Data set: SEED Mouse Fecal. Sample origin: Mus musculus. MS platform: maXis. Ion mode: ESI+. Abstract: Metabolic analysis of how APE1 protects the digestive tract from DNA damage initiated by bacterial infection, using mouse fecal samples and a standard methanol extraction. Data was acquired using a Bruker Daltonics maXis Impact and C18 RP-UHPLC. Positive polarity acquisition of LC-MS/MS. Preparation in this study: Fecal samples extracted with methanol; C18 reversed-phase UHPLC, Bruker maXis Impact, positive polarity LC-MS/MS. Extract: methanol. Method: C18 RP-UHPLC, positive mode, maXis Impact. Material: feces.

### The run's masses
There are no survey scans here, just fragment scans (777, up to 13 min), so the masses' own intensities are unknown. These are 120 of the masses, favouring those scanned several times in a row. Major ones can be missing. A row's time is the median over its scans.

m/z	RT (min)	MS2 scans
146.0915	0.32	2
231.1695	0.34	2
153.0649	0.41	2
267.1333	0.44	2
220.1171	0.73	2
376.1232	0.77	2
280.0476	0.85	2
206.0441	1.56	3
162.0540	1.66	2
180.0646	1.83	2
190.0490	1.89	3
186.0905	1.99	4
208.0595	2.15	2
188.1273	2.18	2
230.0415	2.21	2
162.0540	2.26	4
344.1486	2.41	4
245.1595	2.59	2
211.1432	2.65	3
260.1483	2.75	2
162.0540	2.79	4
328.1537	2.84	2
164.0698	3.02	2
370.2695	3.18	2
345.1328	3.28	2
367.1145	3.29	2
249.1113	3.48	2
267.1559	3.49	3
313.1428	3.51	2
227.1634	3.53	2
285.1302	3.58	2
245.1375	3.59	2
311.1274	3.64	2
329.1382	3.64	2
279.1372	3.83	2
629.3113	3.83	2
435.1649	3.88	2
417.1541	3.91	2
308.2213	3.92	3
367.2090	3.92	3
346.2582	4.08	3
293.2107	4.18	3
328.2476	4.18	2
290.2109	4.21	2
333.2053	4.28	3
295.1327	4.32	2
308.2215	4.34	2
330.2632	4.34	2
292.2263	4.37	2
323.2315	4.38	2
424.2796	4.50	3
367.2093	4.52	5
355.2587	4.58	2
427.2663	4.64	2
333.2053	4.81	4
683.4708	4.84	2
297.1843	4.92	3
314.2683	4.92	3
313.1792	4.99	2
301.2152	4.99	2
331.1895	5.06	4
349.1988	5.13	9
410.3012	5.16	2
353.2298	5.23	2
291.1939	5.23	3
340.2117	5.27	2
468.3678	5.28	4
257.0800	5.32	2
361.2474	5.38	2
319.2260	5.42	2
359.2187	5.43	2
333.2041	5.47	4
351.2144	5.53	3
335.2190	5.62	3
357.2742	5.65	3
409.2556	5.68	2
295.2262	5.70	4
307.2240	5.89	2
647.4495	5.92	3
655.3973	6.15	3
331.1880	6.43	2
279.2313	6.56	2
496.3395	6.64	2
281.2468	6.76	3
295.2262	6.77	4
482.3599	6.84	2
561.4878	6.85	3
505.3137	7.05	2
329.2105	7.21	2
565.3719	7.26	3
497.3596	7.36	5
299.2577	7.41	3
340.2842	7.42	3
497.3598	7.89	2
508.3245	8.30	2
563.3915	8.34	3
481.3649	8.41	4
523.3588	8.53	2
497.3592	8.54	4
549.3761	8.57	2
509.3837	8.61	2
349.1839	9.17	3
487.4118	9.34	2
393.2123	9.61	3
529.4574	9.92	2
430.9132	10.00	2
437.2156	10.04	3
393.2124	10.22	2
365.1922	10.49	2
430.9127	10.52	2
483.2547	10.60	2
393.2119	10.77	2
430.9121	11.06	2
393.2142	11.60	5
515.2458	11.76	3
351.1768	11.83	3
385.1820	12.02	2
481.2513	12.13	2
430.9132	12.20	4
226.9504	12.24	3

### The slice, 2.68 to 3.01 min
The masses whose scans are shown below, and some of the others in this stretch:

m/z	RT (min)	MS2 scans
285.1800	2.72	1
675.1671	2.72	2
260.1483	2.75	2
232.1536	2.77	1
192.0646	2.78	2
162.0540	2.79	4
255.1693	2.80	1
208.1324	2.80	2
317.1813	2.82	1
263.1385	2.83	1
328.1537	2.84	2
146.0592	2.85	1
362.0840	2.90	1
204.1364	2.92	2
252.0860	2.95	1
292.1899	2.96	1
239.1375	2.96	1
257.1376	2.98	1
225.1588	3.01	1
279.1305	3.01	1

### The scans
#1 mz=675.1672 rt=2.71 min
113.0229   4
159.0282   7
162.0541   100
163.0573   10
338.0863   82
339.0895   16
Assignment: Tentative composition C30H31N2O16+. Confidence 0.67.
Annotated peaks:
m/z 159.0282 C6H7O5+
m/z 162.0541 C9H8NO2+
m/z 338.0863 C15H16NO8+

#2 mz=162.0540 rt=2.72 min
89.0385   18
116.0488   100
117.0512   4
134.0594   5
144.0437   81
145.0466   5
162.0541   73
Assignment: Composition C9H8NO2+; not identified further. Confidence 1.00.
Annotated peaks:
m/z 89.0385 C7H5+ (loss of C2H3NO2)
m/z 116.0488 C8H6N+ (loss of CH2O2)
m/z 134.0594 C8H8NO+ (loss of CO)
m/z 144.0437 C9H6NO+ (loss of H2O)
m/z 162.0541 C9H8NO2+ (precursor)

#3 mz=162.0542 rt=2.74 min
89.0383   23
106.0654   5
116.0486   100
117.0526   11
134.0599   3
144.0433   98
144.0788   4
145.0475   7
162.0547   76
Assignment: Composition C9H8NO2+; not identified further. Confidence 1.00.
Annotated peaks:
m/z 89.0383 C7H5+ (loss of C2H3NO2)
m/z 106.0654 C7H8N+ (loss of C2O2)
m/z 116.0486 C8H6N+ (loss of CH2O2)
m/z 144.0433 C9H6NO+ (loss of H2O)
m/z 162.0547 C9H8NO2+ (precursor)

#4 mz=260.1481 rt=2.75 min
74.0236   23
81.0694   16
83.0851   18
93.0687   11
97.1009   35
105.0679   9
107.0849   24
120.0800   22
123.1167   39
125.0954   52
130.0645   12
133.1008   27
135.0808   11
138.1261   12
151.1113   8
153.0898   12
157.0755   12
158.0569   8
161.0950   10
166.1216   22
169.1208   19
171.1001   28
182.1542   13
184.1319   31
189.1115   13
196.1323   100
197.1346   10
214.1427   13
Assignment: Ion C12H22NO5+, likely [M+H]+ of C12H21NO5; structure open. Confidence 0.89.
Annotated peaks:
m/z 74.0236 C2H4NO2+
m/z 81.0694 C6H9+
m/z 83.0851 C6H11+
m/z 93.0687 C7H9+
m/z 97.1009 C7H13+
m/z 107.0849 C8H11+
m/z 120.0800 C8H10N+
m/z 123.1167 C9H15+
m/z 125.0954 C8H13O+
m/z 130.0645 C9H8N+
m/z 138.1261 C9H16N+
m/z 151.1113 C10H15O+
m/z 153.0898 C9H13O2+
m/z 161.0950 C11H13O+
m/z 166.1216 C10H16NO+ (loss of C2H6O4)
m/z 169.1208 C10H17O2+ (loss of C2H5NO3)
m/z 171.1001 C9H15O3+ (loss of C3H7NO2)
m/z 184.1319 C10H18NO2+ (loss of C2H4O3)
m/z 189.1115 C9H17O4+ (loss of C3H5NO)
m/z 196.1323 C11H18NO2+ (loss of CH2O2 + H2O)
m/z 214.1427 C11H20NO3+ (loss of CH2O2)

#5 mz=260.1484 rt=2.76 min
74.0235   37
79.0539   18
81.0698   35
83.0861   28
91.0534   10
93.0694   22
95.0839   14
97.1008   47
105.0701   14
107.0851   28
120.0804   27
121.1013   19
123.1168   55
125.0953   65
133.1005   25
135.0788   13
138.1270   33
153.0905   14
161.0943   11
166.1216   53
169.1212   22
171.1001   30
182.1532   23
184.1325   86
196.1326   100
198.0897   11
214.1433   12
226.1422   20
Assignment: Ion C12H22NO5+, likely [M+H]+ of C12H21NO5; structure open. Confidence 0.88.
Annotated peaks:
m/z 74.0235 C2H4NO2+
m/z 79.0539 C6H7+
m/z 81.0698 C6H9+
m/z 91.0534 C7H7+
m/z 93.0694 C7H9+
m/z 97.1008 C7H13+
m/z 105.0701 C8H9+
m/z 107.0851 C8H11+
m/z 120.0804 C8H10N+
m/z 121.1013 C9H13+
m/z 123.1168 C9H15+
m/z 125.0953 C8H13O+
m/z 135.0788 C9H11O+
m/z 138.1270 C9H16N+
m/z 153.0905 C9H13O2+
m/z 161.0943 C11H13O+
m/z 166.1216 C10H16NO+ (loss of C2H6O4)
m/z 169.1212 C10H17O2+ (loss of C2H5NO3)
m/z 171.1001 C9H15O3+ (loss of C3H7NO2)
m/z 182.1532 C11H20NO+ (loss of CH2O4)
m/z 184.1325 C10H18NO2+ (loss of C2H4O3)
m/z 196.1326 C11H18NO2+ (loss of CH2O2 + H2O)
m/z 214.1433 C11H20NO3+ (loss of CH2O2)

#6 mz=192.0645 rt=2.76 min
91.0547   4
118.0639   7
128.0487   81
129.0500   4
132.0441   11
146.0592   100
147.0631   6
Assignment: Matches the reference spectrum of (2-oxo-2,3-dihydro-1H-indol-3-yl)acetic acid. Formula C10H9NO3, ion [M+H]+, structure O=C(O)CC1C(=O)Nc2ccccc21. Ambiguous: 2-oxo-1,2,3,4-tetrahydroquinoline-4-carboxylic acid (O=C1CC(C(=O)O)c2ccccc2N1) fits too. Class: Organoheterocyclic compounds / Indoles and derivatives.
Annotated peaks:
m/z 91.0547 C7H7+
m/z 118.0639 C8H8N+ (loss of C2H2O3)
m/z 128.0487 C9H6N+ (loss of CH2O2 + H2O)
m/z 132.0441 C8H6NO+ (loss of C2H4O2)
m/z 146.0592 C9H8NO+ (loss of CH2O2)

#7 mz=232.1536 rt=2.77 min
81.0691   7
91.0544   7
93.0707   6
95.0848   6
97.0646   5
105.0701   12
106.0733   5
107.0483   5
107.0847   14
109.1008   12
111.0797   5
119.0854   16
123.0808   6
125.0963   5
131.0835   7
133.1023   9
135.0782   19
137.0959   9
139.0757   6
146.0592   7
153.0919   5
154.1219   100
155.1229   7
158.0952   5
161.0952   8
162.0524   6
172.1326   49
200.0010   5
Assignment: Tentative composition C11H22NO4+. Confidence 0.86.
Annotated peaks:
m/z 81.0691 C6H9+
m/z 91.0544 C7H7+
m/z 95.0848 C7H11+
m/z 97.0646 C6H9O+
m/z 105.0701 C8H9+
m/z 107.0483 C7H7O+
m/z 107.0847 C8H11+
m/z 109.1008 C8H13+
m/z 111.0797 C7H11O+
m/z 119.0854 C9H11+
m/z 125.0963 C8H13O+
m/z 137.0959 C9H13O+
m/z 154.1219 C9H16NO+ (loss of C2H6O3)
m/z 161.0952 C11H13O+
m/z 172.1326 C9H18NO2+ (loss of C2H4O2)

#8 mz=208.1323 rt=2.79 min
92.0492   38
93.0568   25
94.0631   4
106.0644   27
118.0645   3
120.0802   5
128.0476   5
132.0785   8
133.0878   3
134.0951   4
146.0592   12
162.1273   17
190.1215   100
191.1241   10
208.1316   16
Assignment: Composition C12H18NO2+; not identified further. Confidence 1.00.
Annotated peaks:
m/z 92.0492 C6H6N+
m/z 93.0568 C6H7N+•
m/z 106.0644 C7H8N+
m/z 120.0802 C8H10N+ (loss of C4H8O2)
m/z 146.0592 C9H8NO+
m/z 162.1273 C11H16N+ (loss of CH2O2)
m/z 190.1215 C12H16NO+ (loss of H2O)
m/z 208.1316 C12H18NO2+ (precursor)

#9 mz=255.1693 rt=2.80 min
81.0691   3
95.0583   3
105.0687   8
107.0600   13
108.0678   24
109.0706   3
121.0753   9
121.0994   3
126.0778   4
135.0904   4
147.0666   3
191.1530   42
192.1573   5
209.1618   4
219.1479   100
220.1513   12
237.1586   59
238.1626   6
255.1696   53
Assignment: Composition C13H23N2O3+; not identified further. Confidence 0.98.
Annotated peaks:
m/z 105.0687 C8H9+
m/z 107.0600 C6H7N2+
m/z 108.0678 C6H8N2+•
m/z 121.0753 C7H9N2+
m/z 135.0904 C8H11N2+
m/z 191.1530 C12H19N2+ (loss of CH2O2 + H2O)
m/z 219.1479 C13H19N2O+ (loss of 2 H2O)
m/z 237.1586 C13H21N2O2+ (loss of H2O)
m/z 255.1696 C13H23N2O3+ (precursor)
Candidates for C13H22N2O3 [M+H]+, with the chance of each:
O=C(O)CCCCCCCCC(O)c1cnc[nH]1 (in silico) (0.11)
not listed (0.89)

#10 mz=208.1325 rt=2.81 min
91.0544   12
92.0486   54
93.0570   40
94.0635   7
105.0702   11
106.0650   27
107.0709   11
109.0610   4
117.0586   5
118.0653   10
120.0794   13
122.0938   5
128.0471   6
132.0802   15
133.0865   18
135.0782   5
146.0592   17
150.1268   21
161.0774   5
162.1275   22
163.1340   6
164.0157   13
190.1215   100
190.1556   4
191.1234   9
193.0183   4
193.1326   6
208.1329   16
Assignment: Composition C12H18NO2+; not identified further. Confidence 0.99.
Annotated peaks:
m/z 91.0544 C7H7+
m/z 92.0486 C6H6N+
m/z 93.0570 C6H7N+•
m/z 105.0702 C8H9+
m/z 106.0650 C7H8N+
m/z 118.0653 C8H8N+ (loss of C4H10O2)
m/z 120.0794 C8H10N+ (loss of C4H8O2)
m/z 132.0802 C9H10N+ (loss of C3H8O2)
m/z 146.0592 C9H8NO+
m/z 150.1268 C10H16N+ (loss of C2H2O2)
m/z 162.1275 C11H16N+ (loss of CH2O2)
m/z 190.1215 C12H16NO+ (loss of H2O)
m/z 208.1329 C12H18NO2+ (precursor)

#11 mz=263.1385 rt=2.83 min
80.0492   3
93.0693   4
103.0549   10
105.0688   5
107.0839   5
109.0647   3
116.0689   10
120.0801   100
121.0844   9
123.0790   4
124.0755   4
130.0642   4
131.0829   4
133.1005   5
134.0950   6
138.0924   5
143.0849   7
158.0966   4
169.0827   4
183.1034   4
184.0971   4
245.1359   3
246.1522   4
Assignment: Ion C14H19N2O3+, likely [M+H]+ of C14H18N2O3; structure open. Confidence 0.93. Class: Carboxylic acids and derivatives.
Annotated peaks:
m/z 93.0693 C7H9+
m/z 105.0688 C8H9+
m/z 120.0801 C8H10N+
m/z 134.0950 C9H12N+
m/z 143.0849 C11H11+

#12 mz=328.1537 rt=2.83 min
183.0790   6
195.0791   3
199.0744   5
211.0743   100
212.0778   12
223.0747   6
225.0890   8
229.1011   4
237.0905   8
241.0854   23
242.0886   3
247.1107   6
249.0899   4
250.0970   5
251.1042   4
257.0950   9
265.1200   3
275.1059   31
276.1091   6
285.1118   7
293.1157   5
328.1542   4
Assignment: Composition C19H22NO4+; not identified further. Confidence 0.97.
Annotated peaks:
m/z 183.0790 C13H11O+
m/z 199.0744 C13H11O2+
m/z 211.0743 C14H11O2+
m/z 223.0747 C15H11O2+
m/z 225.0890 C15H13O2+
m/z 237.0905 C16H13O2+ (loss of C3H9NO2)
m/z 241.0854 C15H13O3+ (loss of C4H9NO)
m/z 247.1107 C18H15O+
m/z 249.0899 C17H13O2+
m/z 257.0950 C19H13O+
m/z 275.1059 C19H15O2+ (loss of 2 H2O + NH3)
m/z 285.1118 C17H17O4+ (loss of C2H5N)
m/z 293.1157 C19H17O3+ (loss of H2O + NH3)
m/z 328.1542 C19H22NO4+ (precursor)

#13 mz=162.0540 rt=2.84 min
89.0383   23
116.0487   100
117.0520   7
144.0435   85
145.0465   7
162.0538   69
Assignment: Ion C9H8NO2+, likely [M+H]+ of C9H7NO2; structure open. Confidence 0.99.
Annotated peaks:
m/z 89.0383 C7H5+ (loss of C2H3NO2)
m/z 116.0487 C8H6N+ (loss of CH2O2)
m/z 144.0435 C9H6NO+ (loss of H2O)
m/z 162.0538 C9H8NO2+ (precursor)
Candidates for C9H7NO2 [M+H]+, with the chance of each:
2,4-Quinolinediol, Oc1cc(O)c2ccccc2n1 (0.11)
2,8-Quinolinediol, O=c1ccc2cccc(O)c2[nH]1 (0.06)
quinoline-2,6-diol, Oc1ccc2nc(O)ccc2c1 (0.04)
7-hydroxy-1H-quinolin-2-one, O=c1ccc2ccc(O)cc2[nH]1 (0.04)
not listed (0.75)

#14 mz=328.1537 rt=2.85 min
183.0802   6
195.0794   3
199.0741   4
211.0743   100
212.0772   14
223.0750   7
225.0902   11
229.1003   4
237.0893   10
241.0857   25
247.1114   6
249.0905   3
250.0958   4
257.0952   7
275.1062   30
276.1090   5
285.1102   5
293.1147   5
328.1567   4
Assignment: Composition C19H22NO4+; not identified further. Confidence 0.97.
Annotated peaks:
m/z 183.0802 C13H11O+
m/z 211.0743 C14H11O2+
m/z 223.0750 C15H11O2+
m/z 225.0902 C15H13O2+
m/z 229.1003 C18H13+
m/z 237.0893 C16H13O2+ (loss of C3H9NO2)
m/z 241.0857 C15H13O3+ (loss of C4H9NO)
m/z 247.1114 C18H15O+
m/z 257.0952 C19H13O+
m/z 275.1062 C19H15O2+ (loss of 2 H2O + NH3)
m/z 285.1102 C17H17O4+ (loss of C2H5N)
m/z 293.1147 C19H17O3+ (loss of H2O + NH3)

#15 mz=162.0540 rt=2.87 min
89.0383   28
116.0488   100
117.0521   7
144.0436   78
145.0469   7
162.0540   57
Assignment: Ion C9H8NO2+, likely [M+H]+ of C9H7NO2; structure open. Confidence 0.98.
Annotated peaks:
m/z 89.0383 C7H5+ (loss of C2H3NO2)
m/z 116.0488 C8H6N+ (loss of CH2O2)
m/z 144.0436 C9H6NO+ (loss of H2O)
m/z 162.0540 C9H8NO2+ (precursor)
Candidates for C9H7NO2 [M+H]+, with the chance of each:
2,4-Quinolinediol, Oc1cc(O)c2ccccc2n1 (0.11)
2,8-Quinolinediol, O=c1ccc2cccc(O)c2[nH]1 (0.06)
quinoline-2,6-diol, Oc1ccc2nc(O)ccc2c1 (0.04)
7-hydroxy-1H-quinolin-2-one, O=c1ccc2ccc(O)cc2[nH]1 (0.04)
not listed (0.75)

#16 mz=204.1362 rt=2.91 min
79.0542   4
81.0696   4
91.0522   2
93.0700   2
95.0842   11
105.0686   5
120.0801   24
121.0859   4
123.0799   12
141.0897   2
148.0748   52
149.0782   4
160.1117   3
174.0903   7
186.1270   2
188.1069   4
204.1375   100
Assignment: Ion C13H18NO+, likely [M+H]+ of C13H17NO; structure open. Confidence 0.85.
Annotated peaks:
m/z 79.0542 C6H7+
m/z 81.0696 C6H9+
m/z 95.0842 C7H11+
m/z 105.0686 C8H9+ (loss of C5H9NO)
m/z 120.0801 C8H10N+ (loss of C5H8O)
m/z 123.0799 C8H11O+ (loss of C5H7N)
m/z 148.0748 C9H10NO+ (loss of C4H8)
m/z 160.1117 C11H14N+ (loss of C2H4O)
m/z 174.0903 C11H12NO+ (loss of C2H6)
m/z 186.1270 C13H16N+ (loss of H2O)
m/z 188.1069 C12H14NO+ (loss of CH4)
m/z 204.1375 C13H18NO+ (precursor)

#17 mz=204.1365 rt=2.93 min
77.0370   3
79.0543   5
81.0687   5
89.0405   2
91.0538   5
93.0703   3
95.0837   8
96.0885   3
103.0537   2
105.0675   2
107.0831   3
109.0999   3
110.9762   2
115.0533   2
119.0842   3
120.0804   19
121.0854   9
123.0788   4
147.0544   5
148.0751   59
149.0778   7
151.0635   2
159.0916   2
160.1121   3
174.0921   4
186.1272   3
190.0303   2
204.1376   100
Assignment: Ion C13H18NO+, likely [M+H]+ of C13H17NO; structure open. Confidence 0.84.
Annotated peaks:
m/z 79.0543 C6H7+
m/z 81.0687 C6H9+
m/z 91.0538 C7H7+
m/z 93.0703 C7H9+
m/z 109.0999 C8H13+ (loss of C5H5NO)
m/z 119.0842 C9H11+ (loss of C4H7NO)
m/z 120.0804 C8H10N+ (loss of C5H8O)
m/z 123.0788 C8H11O+ (loss of C5H7N)
m/z 148.0751 C9H10NO+ (loss of C4H8)
m/z 160.1121 C11H14N+ (loss of C2H4O)
m/z 186.1272 C13H16N+ (loss of H2O)
m/z 204.1376 C13H18NO+ (precursor)

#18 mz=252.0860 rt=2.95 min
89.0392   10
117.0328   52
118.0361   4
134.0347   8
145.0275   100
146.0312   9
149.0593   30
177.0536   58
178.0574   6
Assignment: Composition C12H14NO5+; not identified further. Confidence 0.99.
Annotated peaks:
m/z 117.0328 C8H5O+
m/z 145.0275 C9H5O2+
m/z 149.0593 C9H9O2+
m/z 177.0536 C10H9O3+ (loss of C2H5NO2)

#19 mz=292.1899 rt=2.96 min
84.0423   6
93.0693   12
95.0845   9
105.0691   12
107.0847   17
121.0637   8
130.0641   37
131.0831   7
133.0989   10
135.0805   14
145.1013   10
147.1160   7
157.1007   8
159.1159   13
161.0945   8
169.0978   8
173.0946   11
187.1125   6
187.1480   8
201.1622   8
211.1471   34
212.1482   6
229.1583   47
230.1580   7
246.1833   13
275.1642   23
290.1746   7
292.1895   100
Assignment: Composition C17H26NO3+; not identified further. Confidence 0.96.
Annotated peaks:
m/z 93.0693 C7H9+
m/z 95.0845 C7H11+
m/z 105.0691 C8H9+
m/z 107.0847 C8H11+
m/z 121.0637 C8H9O+
m/z 130.0641 C9H8N+
m/z 135.0805 C9H11O+
m/z 145.1013 C11H13+
m/z 147.1160 C11H15+
m/z 157.1007 C12H13+
m/z 159.1159 C12H15+
m/z 161.0945 C11H13O+
m/z 173.0946 C12H13O+
m/z 187.1480 C14H19+
m/z 201.1622 C15H21+ (loss of C2H5NO3)
m/z 211.1471 C16H19+
m/z 229.1583 C16H21O+ (loss of CH5NO2)
m/z 246.1833 C16H24NO+ (loss of CH2O2)
m/z 292.1895 C17H26NO3+ (precursor)

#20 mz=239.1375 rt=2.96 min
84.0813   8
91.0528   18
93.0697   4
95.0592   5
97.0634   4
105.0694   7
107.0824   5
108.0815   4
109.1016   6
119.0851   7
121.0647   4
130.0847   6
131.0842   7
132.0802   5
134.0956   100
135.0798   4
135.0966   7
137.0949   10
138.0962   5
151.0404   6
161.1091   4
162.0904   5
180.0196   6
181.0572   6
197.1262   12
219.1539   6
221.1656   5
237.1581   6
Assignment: Tentative composition C12H19N2O3+. A better scan would help confirm this. Confidence 0.54.
Annotated peaks:
m/z 84.0813 C5H10N+
m/z 91.0528 C7H7+
m/z 93.0697 C7H9+
m/z 95.0592 C5H7N2+
m/z 105.0694 C8H9+
m/z 119.0851 C9H11+
m/z 130.0847 C6H12NO2+
m/z 131.0842 C10H11+
m/z 132.0802 C9H10N+
m/z 134.0956 C9H12N+
m/z 137.0949 C9H13O+
m/z 162.0904 C10H12NO+ (loss of C2H7NO2)

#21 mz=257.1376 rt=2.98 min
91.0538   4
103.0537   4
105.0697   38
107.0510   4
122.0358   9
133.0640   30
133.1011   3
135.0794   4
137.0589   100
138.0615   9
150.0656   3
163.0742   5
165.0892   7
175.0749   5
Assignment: Ion C13H21O5+, likely [M+H]+ of C13H20O5; structure open. Confidence 0.97.
Annotated peaks:
m/z 105.0697 C8H9+
m/z 133.0640 C9H9O+
m/z 135.0794 C9H11O+
m/z 137.0589 C8H9O2+
m/z 163.0742 C10H11O2+
m/z 165.0892 C10H13O2+ (loss of C3H8O3)
m/z 175.0749 C11H11O2+
Candidates for C13H20O5 [M+H]+, with the chance of each:
2-[4-(3-Hydroxypropyl)-2-methoxyphenoxy]-1,3-propanediol, COc1cc(CCCO)ccc1OC(CO)CO (0.50)
not listed (0.50)

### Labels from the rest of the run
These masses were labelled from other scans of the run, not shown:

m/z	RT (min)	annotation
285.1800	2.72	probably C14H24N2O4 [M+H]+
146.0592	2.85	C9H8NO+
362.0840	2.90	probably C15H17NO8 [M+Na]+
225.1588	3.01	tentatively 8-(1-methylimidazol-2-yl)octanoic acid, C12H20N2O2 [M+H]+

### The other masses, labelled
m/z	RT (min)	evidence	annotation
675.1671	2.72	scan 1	tentatively C30H31N2O16+
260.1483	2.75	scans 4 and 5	probably C12H21NO5 [M+H]+
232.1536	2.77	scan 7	tentatively C11H22NO4+
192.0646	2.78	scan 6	putatively (2-oxo-2,3-dihydro-1H-indol-3-yl)acetic acid or an isomer, C10H9NO3 [M+H]+
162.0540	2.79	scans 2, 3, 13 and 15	probably C9H7NO2 [M+H]+
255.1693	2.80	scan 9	C13H23N2O3+
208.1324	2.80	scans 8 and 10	C12H18NO2+
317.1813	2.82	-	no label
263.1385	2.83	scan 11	probably C14H18N2O3 [M+H]+
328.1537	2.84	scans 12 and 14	C19H22NO4+
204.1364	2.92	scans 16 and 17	probably C13H17NO [M+H]+
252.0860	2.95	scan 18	C12H14NO5+
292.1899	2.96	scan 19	C17H26NO3+
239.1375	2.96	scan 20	tentatively C12H19N2O3+
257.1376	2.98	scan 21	probably C13H20O5 [M+H]+
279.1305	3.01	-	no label